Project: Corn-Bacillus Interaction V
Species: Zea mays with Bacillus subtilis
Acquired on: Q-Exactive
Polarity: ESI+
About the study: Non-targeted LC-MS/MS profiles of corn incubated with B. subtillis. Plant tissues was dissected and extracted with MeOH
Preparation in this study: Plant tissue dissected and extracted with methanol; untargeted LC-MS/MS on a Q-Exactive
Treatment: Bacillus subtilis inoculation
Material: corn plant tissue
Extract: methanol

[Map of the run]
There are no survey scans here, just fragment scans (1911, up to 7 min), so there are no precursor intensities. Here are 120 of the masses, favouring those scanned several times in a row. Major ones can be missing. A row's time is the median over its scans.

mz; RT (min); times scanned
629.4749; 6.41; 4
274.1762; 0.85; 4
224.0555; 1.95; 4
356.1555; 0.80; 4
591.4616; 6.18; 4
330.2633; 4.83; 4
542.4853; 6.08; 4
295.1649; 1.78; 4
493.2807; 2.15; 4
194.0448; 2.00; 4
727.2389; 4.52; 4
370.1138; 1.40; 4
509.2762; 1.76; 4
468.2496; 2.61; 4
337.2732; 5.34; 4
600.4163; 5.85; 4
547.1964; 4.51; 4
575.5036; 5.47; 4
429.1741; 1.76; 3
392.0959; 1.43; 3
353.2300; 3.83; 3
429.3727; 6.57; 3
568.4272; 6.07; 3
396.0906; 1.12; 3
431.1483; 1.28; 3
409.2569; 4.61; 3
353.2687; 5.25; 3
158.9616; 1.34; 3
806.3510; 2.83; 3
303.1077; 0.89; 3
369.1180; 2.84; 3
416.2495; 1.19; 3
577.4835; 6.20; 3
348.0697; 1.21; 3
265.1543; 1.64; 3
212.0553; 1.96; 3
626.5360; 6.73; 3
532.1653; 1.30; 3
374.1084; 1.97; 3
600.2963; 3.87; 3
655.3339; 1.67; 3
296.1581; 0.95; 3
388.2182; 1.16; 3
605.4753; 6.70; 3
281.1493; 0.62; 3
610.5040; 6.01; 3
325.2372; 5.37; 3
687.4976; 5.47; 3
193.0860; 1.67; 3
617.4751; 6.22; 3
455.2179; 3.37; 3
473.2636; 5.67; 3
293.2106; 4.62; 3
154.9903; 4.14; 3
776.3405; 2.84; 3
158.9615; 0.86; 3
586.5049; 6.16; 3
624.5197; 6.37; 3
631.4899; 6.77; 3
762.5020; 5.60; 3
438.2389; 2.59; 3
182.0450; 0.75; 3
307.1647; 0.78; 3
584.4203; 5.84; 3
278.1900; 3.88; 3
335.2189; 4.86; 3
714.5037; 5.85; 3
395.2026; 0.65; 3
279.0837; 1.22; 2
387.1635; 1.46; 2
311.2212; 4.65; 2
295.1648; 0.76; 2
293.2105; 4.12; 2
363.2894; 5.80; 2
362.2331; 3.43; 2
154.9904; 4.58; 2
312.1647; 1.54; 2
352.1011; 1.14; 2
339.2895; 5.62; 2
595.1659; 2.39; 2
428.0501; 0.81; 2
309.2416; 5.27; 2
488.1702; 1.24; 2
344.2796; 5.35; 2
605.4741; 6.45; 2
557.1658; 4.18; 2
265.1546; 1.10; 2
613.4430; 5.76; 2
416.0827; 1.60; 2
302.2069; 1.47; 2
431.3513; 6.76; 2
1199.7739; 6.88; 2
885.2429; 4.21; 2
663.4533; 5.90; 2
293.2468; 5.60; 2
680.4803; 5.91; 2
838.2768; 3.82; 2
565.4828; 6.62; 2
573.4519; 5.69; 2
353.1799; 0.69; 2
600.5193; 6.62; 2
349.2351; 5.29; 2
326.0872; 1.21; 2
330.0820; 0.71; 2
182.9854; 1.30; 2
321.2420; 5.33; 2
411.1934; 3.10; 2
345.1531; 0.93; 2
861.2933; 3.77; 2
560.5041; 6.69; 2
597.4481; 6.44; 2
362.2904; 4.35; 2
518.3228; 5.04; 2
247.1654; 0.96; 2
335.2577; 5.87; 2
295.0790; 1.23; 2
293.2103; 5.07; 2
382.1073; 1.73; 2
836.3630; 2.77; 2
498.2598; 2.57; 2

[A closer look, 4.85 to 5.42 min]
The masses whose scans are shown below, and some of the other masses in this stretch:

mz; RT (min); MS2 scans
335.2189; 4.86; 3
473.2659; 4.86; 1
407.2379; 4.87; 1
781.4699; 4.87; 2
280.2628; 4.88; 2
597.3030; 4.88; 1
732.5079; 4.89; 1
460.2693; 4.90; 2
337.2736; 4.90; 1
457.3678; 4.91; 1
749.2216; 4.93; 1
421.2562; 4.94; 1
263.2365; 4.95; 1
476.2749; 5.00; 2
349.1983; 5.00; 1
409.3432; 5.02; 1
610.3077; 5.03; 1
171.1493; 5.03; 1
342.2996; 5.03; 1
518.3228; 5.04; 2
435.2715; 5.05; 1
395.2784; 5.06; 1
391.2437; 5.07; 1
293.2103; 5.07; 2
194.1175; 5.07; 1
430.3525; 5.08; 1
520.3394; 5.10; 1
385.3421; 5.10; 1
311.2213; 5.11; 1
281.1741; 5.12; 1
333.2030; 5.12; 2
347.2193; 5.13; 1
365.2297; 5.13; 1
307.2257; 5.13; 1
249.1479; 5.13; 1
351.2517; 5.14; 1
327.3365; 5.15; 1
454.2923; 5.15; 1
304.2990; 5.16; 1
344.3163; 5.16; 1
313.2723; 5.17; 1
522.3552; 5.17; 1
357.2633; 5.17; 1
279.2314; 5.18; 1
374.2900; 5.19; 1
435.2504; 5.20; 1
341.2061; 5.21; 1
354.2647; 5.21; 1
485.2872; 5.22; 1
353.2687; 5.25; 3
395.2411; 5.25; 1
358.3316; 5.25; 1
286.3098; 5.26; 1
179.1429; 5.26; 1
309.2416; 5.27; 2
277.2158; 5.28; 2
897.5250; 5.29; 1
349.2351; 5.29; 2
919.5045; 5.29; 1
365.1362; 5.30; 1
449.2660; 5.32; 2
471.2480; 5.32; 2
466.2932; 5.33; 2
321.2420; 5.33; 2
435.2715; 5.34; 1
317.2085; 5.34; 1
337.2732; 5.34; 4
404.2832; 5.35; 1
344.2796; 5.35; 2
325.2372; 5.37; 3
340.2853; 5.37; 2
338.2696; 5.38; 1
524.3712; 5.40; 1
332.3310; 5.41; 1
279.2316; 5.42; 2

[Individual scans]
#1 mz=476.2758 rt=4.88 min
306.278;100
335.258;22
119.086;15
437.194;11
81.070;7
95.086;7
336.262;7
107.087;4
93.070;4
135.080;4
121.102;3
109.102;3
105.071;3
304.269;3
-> Ion C23H43NO7P+, likely [M+H]+ of C23H42NO7P; structure open. Confidence 0.98.
Fragment ions: 335.258: C21H35O3+; 306.278: C20H36NO+; 135.080: C9H11O+; 119.086: C9H11+; 107.087: C8H11+; 95.086: C7H11+; 93.070: C7H9+; 81.070: C6H9+

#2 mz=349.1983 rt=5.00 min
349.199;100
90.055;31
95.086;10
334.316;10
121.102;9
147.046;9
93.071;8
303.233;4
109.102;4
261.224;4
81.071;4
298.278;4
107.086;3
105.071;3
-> Composition C18H30NaO5+; not identified further. A better scan would help confirm this.

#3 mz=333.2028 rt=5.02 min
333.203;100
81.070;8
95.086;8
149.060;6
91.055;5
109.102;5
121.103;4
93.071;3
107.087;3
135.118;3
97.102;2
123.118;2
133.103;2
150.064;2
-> Likely the lipid FA 18:3;O2 (C18H30O4, [M+Na]+). Confidence 0.73.
Fragment ions: 333.203: precursor; 149.060: C9H9O2+; 109.102: C8H13+; 107.087: C8H11+; 97.102: C7H13+; 95.086: C7H11+; 93.071: C7H9+; 91.055: C7H7+; 81.070: C6H9+

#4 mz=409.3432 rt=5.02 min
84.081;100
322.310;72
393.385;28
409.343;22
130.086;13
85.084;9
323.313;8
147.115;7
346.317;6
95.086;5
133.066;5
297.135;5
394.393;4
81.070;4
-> Likely the lipid FA 18:2 amide of lysine (C24H44N2O3, [M+H]+). Confidence 0.88.
Fragment ions: 409.343: precursor; 322.310: C21H40NO+; 130.086: C6H12NO2+; 95.086: C7H11+; 84.081: C5H10N+

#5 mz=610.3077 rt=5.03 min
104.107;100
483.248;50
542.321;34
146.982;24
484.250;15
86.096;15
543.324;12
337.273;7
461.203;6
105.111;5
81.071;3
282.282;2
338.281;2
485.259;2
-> Small ions: 104.107 C5H14NO+, 86.096 C5H12N+.

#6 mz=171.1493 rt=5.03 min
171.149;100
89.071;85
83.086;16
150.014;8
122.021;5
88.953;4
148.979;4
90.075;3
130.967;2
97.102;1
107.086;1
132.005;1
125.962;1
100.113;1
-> Ion C9H19N2O+, likely [M+H]+ of C9H18N2O; structure open. Confidence 0.91.
Candidates for C9H18N2O [M+H]+, with the chance of each: 2-amino-N-cyclohexylpropanamide, CC(N)C(=O)NC1CCCCC1, p=0.08; 2-(methylamino)-N-(1-methylcyclopentyl)acetamide, CNCC(=O)NC1(C)CCCC1, p=0.04; 1-Cyclohexyl-3-ethylurea, CCNC(=O)NC1CCCCC1, p=0.04; not listed, p=0.84
Fragment ions: 171.149: precursor; 89.071: C3H9N2O+; 83.086: C6H11+

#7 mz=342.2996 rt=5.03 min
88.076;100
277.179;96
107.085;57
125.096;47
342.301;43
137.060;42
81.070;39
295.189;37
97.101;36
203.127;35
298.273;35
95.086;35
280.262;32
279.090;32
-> Ion formula probably C20H40NO3+. Confidence 0.83.
Fragment ions: 342.301: precursor; 298.273: C18H36NO2+; 280.262: C18H34NO+; 137.060: C8H9O2+; 125.096: C8H13O+; 107.085: C8H11+; 97.101: C7H13+; 95.086: C7H11+; 81.070: C6H9+

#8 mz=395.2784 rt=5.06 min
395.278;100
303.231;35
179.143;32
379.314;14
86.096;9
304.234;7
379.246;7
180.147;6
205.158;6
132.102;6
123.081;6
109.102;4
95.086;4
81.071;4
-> Small ions: 109.102 C8H13+, 95.086 C7H11+, 86.096 C5H12N+, 81.071 C6H9+.

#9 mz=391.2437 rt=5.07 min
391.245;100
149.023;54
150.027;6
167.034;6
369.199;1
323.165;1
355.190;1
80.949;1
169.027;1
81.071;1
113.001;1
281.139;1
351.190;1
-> Ion formula probably C21H36NaO5+. Confidence 0.72.
Fragment ions: 391.245: precursor; 167.034: C8H7O4+; 149.023: C8H5O3+

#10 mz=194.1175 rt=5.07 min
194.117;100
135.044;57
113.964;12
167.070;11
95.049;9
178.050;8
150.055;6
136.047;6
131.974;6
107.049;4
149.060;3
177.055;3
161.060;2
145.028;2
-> Ion C11H16NO2+, likely [M+H]+ of C11H15NO2; structure open. Confidence 0.72.
Fragment ions: 194.117: precursor; 150.055: C8H8NO2+; 149.060: C9H9O2+; 135.044: C8H7O2+; 107.049: C7H7O+; 95.049: C6H7O+

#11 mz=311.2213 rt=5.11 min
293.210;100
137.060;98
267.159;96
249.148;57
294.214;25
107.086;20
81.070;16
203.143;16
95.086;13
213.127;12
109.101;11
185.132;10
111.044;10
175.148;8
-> Appears at about the same time as scan 3, and together they fit one molecule, C18H30O4, as [M+Na]+ there and [M+H]+ here. The ion is then C18H31O4+.
Fragment ions: 293.210: C18H29O3+; 267.159: C15H23O4+; 249.148: C15H21O3+; 213.127: C15H17O+; 175.148: C13H19+; 137.060: C8H9O2+; 111.044: C6H7O2+; 109.101: C8H13+; 107.086: C8H11+; 95.086: C7H11+; 81.070: C6H9+

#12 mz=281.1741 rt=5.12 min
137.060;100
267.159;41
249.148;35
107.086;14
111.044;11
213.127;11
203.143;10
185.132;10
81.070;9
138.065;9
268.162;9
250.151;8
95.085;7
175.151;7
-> Ion C16H25O4+, likely [M+H]+ of C16H24O4; structure open. Confidence 0.85.
Fragment ions: 267.159: C15H23O4+; 249.148: C15H21O3+; 213.127: C15H17O+; 203.143: C14H19O+; 185.132: C14H17+; 137.060: C8H9O2+; 111.044: C6H7O2+; 107.086: C8H11+; 95.085: C7H11+; 81.070: C6H9+

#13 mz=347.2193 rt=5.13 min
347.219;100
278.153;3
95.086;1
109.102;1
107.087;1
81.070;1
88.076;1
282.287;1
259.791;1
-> Composition C19H32NaO4+; not identified further. A better scan would help confirm this.

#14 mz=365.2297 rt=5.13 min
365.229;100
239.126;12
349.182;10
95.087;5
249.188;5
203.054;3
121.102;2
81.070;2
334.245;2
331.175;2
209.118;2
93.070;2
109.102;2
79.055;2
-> Ion formula probably C19H34NaO5+. A better scan would help confirm this. Confidence 0.72.
Candidates for C19H34O5 [M+Na]+, with the chance of each: methyl 8-[5-[(Z)-oct-2-enyl]-1,2,4-trioxolan-3-yl]octanoate, CCCCCC=CCC1OOC(CCCCCCCC(=O)OC)O1, p=0.13; not listed, p=0.87
Fragment ions: 365.229: precursor; 239.126: C11H20NaO4+; 209.118: C12H17O3+; 121.102: C9H13+; 109.102: C8H13+; 95.087: C7H11+; 93.070: C7H9+; 81.070: C6H9+; 79.055: C6H7+

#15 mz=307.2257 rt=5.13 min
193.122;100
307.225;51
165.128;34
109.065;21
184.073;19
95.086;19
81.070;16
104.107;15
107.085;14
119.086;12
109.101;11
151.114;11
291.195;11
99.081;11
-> Ion C19H31O3+, likely [M+H]+ of C19H30O3; structure open. Confidence 0.80.
Fragment ions: 307.225: precursor; 291.195: C18H27O3+; 193.122: C12H17O2+; 165.128: C11H17O+; 119.086: C9H11+; 109.101: C8H13+; 109.065: C7H9O+; 107.085: C8H11+; 99.081: C6H11O+; 95.086: C7H11+; 81.070: C6H9+

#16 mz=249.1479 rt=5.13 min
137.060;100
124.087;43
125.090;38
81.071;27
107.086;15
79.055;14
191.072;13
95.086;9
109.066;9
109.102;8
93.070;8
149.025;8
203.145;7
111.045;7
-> Ion C15H21O3+, likely [M+H]+ of C15H20O3; structure open. Confidence 0.78.
Fragment ions: 191.072: C11H11O3+; 137.060: C8H9O2+; 109.102: C8H13+; 109.066: C7H9O+; 107.086: C8H11+; 95.086: C7H11+; 93.070: C7H9+; 81.071: C6H9+; 79.055: C6H7+

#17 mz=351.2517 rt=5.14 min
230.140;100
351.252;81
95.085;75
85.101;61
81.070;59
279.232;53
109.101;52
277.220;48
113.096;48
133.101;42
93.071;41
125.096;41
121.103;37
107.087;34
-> Ion formula probably C21H35O4+. Confidence 0.57.
Fragment ions: 351.252: precursor; 279.232: C18H31O2+; 133.101: C10H13+; 125.096: C8H13O+; 113.096: C7H13O+; 109.101: C8H13+; 107.087: C8H11+; 95.085: C7H11+; 93.071: C7H9+; 85.101: C6H13+; 81.070: C6H9+

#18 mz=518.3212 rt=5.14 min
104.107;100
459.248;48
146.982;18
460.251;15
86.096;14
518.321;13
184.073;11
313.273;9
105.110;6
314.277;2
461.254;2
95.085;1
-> LPC 16:0, C24H50NO7P, [M+Na]+ (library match). The spectrum gives chain length, not branching or attachment site.
Fragment ions: 518.321: precursor; 459.248: C21H41NaO7P+; 313.273: C19H37O3+; 146.982: C2H5NaO4P+; 104.107: C5H14NO+; 95.085: C7H11+; 86.096: C5H12N+

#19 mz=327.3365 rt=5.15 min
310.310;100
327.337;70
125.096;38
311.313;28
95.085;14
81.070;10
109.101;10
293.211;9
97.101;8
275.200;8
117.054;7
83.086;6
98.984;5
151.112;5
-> Ion formula probably C20H43N2O+. This spectrum alone may not be enough to confirm it. Confidence 0.65.
Fragment ions: 327.337: precursor; 310.310: C20H40NO+; 151.112: C10H15O+; 125.096: C8H13O+; 109.101: C8H13+; 97.101: C7H13+; 95.085: C7H11+; 83.086: C6H11+; 81.070: C6H9+

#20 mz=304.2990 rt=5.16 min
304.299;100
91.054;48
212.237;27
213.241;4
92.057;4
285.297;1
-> Tentatively Benzododecinium, CCCCCCCCCCCC[N+](C)(C)Cc1ccccc1 or a related isomer (C21H38N, [M]+). Confidence 0.67.
Fragment ions: 304.299: precursor; 212.237: C14H30N+; 91.054: C7H7+

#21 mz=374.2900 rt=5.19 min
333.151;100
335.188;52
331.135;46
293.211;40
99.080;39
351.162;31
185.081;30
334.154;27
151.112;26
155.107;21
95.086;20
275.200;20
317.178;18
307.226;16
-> Ion C20H40NO5+, likely [M+NH4]+ of C20H36O5; structure open. Much of the strong signal is not assigned to this ion.

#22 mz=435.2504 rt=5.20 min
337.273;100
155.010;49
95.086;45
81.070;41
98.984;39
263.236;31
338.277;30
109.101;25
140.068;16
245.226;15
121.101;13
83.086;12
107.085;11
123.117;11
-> Tentatively the lipid LPA 18:2 (C21H39O7P, [M+H]+). Confidence 0.57.
Fragment ions: 337.273: C21H37O3+; 263.236: C18H31O+; 245.226: C18H29+; 155.010: C3H8O5P+; 123.117: C9H15+; 121.101: C9H13+; 109.101: C8H13+; 107.085: C8H11+; 98.984: H4O4P+; 95.086: C7H11+; 83.086: C6H11+; 81.070: C6H9+

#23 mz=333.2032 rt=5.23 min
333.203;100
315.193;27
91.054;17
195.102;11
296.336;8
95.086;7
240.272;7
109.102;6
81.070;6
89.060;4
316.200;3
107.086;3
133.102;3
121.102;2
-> Ion C18H30NaO4+, likely [M+Na]+ of C18H30O4; structure open. Confidence 0.89.
Fragment ions: 333.203: precursor; 316.200: C18H29NaO3+•; 315.193: C18H28NaO3+; 195.102: C11H15O3+; 133.102: C10H13+; 121.102: C9H13+; 109.102: C8H13+; 107.086: C8H11+; 95.086: C7H11+; 91.054: C7H7+; 81.070: C6H9+

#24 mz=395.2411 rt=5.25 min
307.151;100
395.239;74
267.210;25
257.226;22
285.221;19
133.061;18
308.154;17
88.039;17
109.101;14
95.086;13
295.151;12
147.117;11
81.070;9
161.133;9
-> Ion C20H36NaO6+, likely [M+Na]+ of C20H36O6; structure open. Confidence 0.74.
Fragment ions: 395.239: precursor; 307.151: C15H24NaO5+; 295.151: C14H24NaO5+; 285.221: C18H30NaO+; 257.226: C19H29+; 161.133: C12H17+; 147.117: C11H15+; 109.101: C8H13+; 95.086: C7H11+; 81.070: C6H9+

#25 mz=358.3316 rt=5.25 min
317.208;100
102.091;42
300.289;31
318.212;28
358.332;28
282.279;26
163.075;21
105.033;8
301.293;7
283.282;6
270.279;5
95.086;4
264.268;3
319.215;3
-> Ion C21H44NO3+, likely [M+H]+ of C21H43NO3; structure open.

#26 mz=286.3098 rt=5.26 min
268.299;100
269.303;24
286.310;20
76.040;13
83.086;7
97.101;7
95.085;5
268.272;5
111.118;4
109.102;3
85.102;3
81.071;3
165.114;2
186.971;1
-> Tentatively 1-aminooctadecan-4-ol, CCCCCCCCCCCCCCC(O)CCCN or a related isomer (C18H39NO, [M+H]+). Confidence 0.53.
Fragment ions: 286.310: precursor; 268.299: C18H38N+; 97.101: C7H13+; 95.085: C7H11+; 83.086: C6H11+

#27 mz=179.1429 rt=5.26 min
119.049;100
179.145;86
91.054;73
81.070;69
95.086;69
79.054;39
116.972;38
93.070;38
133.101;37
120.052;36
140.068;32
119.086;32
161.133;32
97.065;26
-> Mass differences fit H2O to 161.133, C2H6O to 133.101. Small ions: 161.133 C12H17+, 133.101 C10H13+, 119.086 C9H11+, 95.086 C7H11+, 93.070 C7H9+, 91.054 C7H7+, 81.070 C6H9+, 79.054 C6H7+.

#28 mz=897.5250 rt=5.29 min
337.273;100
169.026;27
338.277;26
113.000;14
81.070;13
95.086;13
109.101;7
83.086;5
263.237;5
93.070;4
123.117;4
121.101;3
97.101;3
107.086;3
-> Ion C44H83O14P2+, likely [2M+H]+ of C22H41O7P; structure open. This ion alone may not settle the call. Confidence 0.85.
Fragment ions: 337.273: C21H37O3+; 263.237: C18H31O+; 169.026: C4H10O5P+; 113.000: CH6O4P+; 109.101: C8H13+; 95.086: C7H11+; 93.070: C7H9+; 83.086: C6H11+; 81.070: C6H9+

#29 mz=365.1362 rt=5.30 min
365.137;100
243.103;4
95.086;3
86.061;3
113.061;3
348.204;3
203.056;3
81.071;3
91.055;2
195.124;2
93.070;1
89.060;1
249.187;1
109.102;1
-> Tentatively Di(propylene glycol) dibenzoate, CC(COCC(C)OC(=O)c1ccccc1)OC(=O)c1ccccc1 or a related isomer (C20H22O5, [M+Na]+). This ion alone may not settle the call. Confidence 0.61.
Fragment ions: 365.137: precursor; 243.103: C15H15O3+; 113.061: C6H9O2+; 109.102: C8H13+; 95.086: C7H11+; 93.070: C7H9+; 91.055: C7H7+; 81.071: C6H9+

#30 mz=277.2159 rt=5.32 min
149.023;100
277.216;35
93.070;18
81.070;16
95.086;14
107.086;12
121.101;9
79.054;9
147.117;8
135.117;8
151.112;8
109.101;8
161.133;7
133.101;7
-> Composition C18H29O2+; not identified further. Much of the strong signal is not assigned to this ion.

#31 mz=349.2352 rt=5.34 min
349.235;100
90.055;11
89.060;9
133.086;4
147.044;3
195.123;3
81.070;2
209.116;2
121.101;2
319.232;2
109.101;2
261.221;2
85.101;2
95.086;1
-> Ion formula probably C19H34NaO4+. A better scan would help confirm this. Confidence 0.79.
Fragment ions: 349.235: precursor; 261.221: C18H29O+; 209.116: C10H18NaO3+; 121.101: C9H13+; 109.101: C8H13+; 95.086: C7H11+; 85.101: C6H13+; 81.070: C6H9+

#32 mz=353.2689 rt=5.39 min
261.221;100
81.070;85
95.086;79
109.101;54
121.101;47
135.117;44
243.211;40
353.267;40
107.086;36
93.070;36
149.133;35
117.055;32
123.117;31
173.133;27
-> Tentatively the lipid MG 18:3 (C21H36O4, [M+H]+). Confidence 0.57.
Fragment ions: 353.267: precursor; 261.221: C18H29O+; 243.211: C18H27+; 173.133: C13H17+; 149.133: C11H17+; 135.117: C10H15+; 123.117: C9H15+; 121.101: C9H13+; 117.055: C5H9O3+; 109.101: C8H13+; 107.086: C8H11+; 95.086: C7H11+; 93.070: C7H9+; 81.070: C6H9+

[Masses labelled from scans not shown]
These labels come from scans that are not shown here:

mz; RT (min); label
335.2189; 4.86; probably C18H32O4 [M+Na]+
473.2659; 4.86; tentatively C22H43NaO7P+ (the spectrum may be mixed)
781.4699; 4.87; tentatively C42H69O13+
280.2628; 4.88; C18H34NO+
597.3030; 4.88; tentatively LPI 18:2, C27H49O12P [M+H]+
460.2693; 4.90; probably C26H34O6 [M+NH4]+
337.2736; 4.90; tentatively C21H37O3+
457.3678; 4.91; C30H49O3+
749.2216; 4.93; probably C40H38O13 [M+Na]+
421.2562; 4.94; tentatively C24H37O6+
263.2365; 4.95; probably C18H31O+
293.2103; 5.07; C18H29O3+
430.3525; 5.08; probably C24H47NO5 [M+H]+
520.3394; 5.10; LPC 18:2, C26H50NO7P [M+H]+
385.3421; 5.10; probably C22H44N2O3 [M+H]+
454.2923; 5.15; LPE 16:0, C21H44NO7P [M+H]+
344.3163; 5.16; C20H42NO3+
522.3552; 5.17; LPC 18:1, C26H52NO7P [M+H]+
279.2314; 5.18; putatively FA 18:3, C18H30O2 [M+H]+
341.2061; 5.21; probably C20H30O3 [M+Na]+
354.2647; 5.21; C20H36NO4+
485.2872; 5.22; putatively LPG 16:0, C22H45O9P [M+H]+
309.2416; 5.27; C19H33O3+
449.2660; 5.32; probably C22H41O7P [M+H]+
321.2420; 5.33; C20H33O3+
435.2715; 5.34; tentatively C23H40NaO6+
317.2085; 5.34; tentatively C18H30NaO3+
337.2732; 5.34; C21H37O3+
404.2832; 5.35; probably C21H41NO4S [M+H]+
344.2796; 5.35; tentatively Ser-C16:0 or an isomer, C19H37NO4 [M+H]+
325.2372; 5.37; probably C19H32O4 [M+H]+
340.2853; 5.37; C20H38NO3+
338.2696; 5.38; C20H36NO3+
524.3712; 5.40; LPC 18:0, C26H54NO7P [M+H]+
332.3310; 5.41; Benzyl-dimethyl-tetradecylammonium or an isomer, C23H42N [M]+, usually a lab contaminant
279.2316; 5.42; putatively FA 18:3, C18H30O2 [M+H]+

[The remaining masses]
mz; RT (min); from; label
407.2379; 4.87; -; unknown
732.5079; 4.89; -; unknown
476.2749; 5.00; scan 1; probably C23H42NO7P [M+H]+
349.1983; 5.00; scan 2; probably C18H30NaO5+
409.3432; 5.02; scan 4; likely FA 18:2 amide of lysine, C24H44N2O3 [M+H]+
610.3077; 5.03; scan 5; unknown
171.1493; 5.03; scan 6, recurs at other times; probably C9H18N2O [M+H]+ (perhaps background, or a peak's tail)
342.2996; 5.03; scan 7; tentatively C20H40NO3+
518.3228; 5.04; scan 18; putatively LPC 16:0, C24H50NO7P [M+Na]+
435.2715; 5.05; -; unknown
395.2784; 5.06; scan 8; unknown
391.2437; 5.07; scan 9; tentatively C21H36NaO5+
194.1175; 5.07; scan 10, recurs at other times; probably C11H15NO2 [M+H]+ (perhaps background, or a peak's tail)
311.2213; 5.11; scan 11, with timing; probably [M+H]+ of the molecule that gives 333.2030 (likely FA 18:3;O2)
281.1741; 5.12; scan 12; probably C16H24O4 [M+H]+
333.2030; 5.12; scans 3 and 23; likely FA 18:3;O2, C18H30O4 [M+Na]+
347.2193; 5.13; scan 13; probably C19H32NaO4+
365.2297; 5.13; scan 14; tentatively C19H34NaO5+
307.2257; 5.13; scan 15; probably C19H30O3 [M+H]+
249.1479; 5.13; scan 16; probably C15H20O3 [M+H]+
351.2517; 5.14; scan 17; tentatively C21H35O4+
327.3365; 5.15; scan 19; tentatively C20H43N2O+
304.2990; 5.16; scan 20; tentatively Benzododecinium or an isomer, C21H38N [M]+, usually a lab contaminant
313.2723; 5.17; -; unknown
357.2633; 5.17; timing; probably [M+H]+ of the molecule that gives 374.2900 (C20H36O5)
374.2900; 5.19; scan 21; probably C20H36O5 [M+NH4]+ (the spectrum may be mixed)
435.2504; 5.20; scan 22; tentatively LPA 18:2, C21H39O7P [M+H]+
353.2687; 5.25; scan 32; tentatively MG 18:3, C21H36O4 [M+H]+
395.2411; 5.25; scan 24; probably C20H36O6 [M+Na]+
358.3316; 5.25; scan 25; probably C21H43NO3 [M+H]+
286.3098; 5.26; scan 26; tentatively 1-aminooctadecan-4-ol or an isomer, C18H39NO [M+H]+
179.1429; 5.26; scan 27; unknown
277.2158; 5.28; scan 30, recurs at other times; probably C18H29O2+ (the spectrum may be mixed) (perhaps background, or a peak's tail)
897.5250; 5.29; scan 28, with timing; probably [2M+H]+ of the molecule that gives 449.2660 (C22H41O7P)
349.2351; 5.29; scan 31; tentatively C19H34NaO4+
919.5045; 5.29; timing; probably [2M+Na]+ of the molecule that gives 449.2660 (C22H41O7P)
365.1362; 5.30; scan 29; tentatively Di(propylene glycol) dibenzoate or an isomer, C20H22O5 [M+Na]+, usually a lab contaminant
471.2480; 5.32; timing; probably [M+Na]+ of the molecule that gives 449.2660 (C22H41O7P)
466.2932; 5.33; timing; probably [M+NH4]+ of the molecule that gives 449.2660 (C22H41O7P)

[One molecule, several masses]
- At 5.12 min, 2 masses probably come from one molecule, likely FA 18:3;O2 (C18H30O4): 333.2030 [M+Na]+ and 311.2213 [M+H]+.
- At 5.19 min, 2 masses probably come from one molecule, C20H36O5: 374.2900 [M+NH4]+ and 357.2633 [M+H]+.
- At 5.32 min, 5 masses probably come from one molecule, C22H41O7P: 449.2660 [M+H]+, 471.2480 [M+Na]+, 466.2932 [M+NH4]+, 897.5250 [2M+H]+ and 919.5045 [2M+Na]+.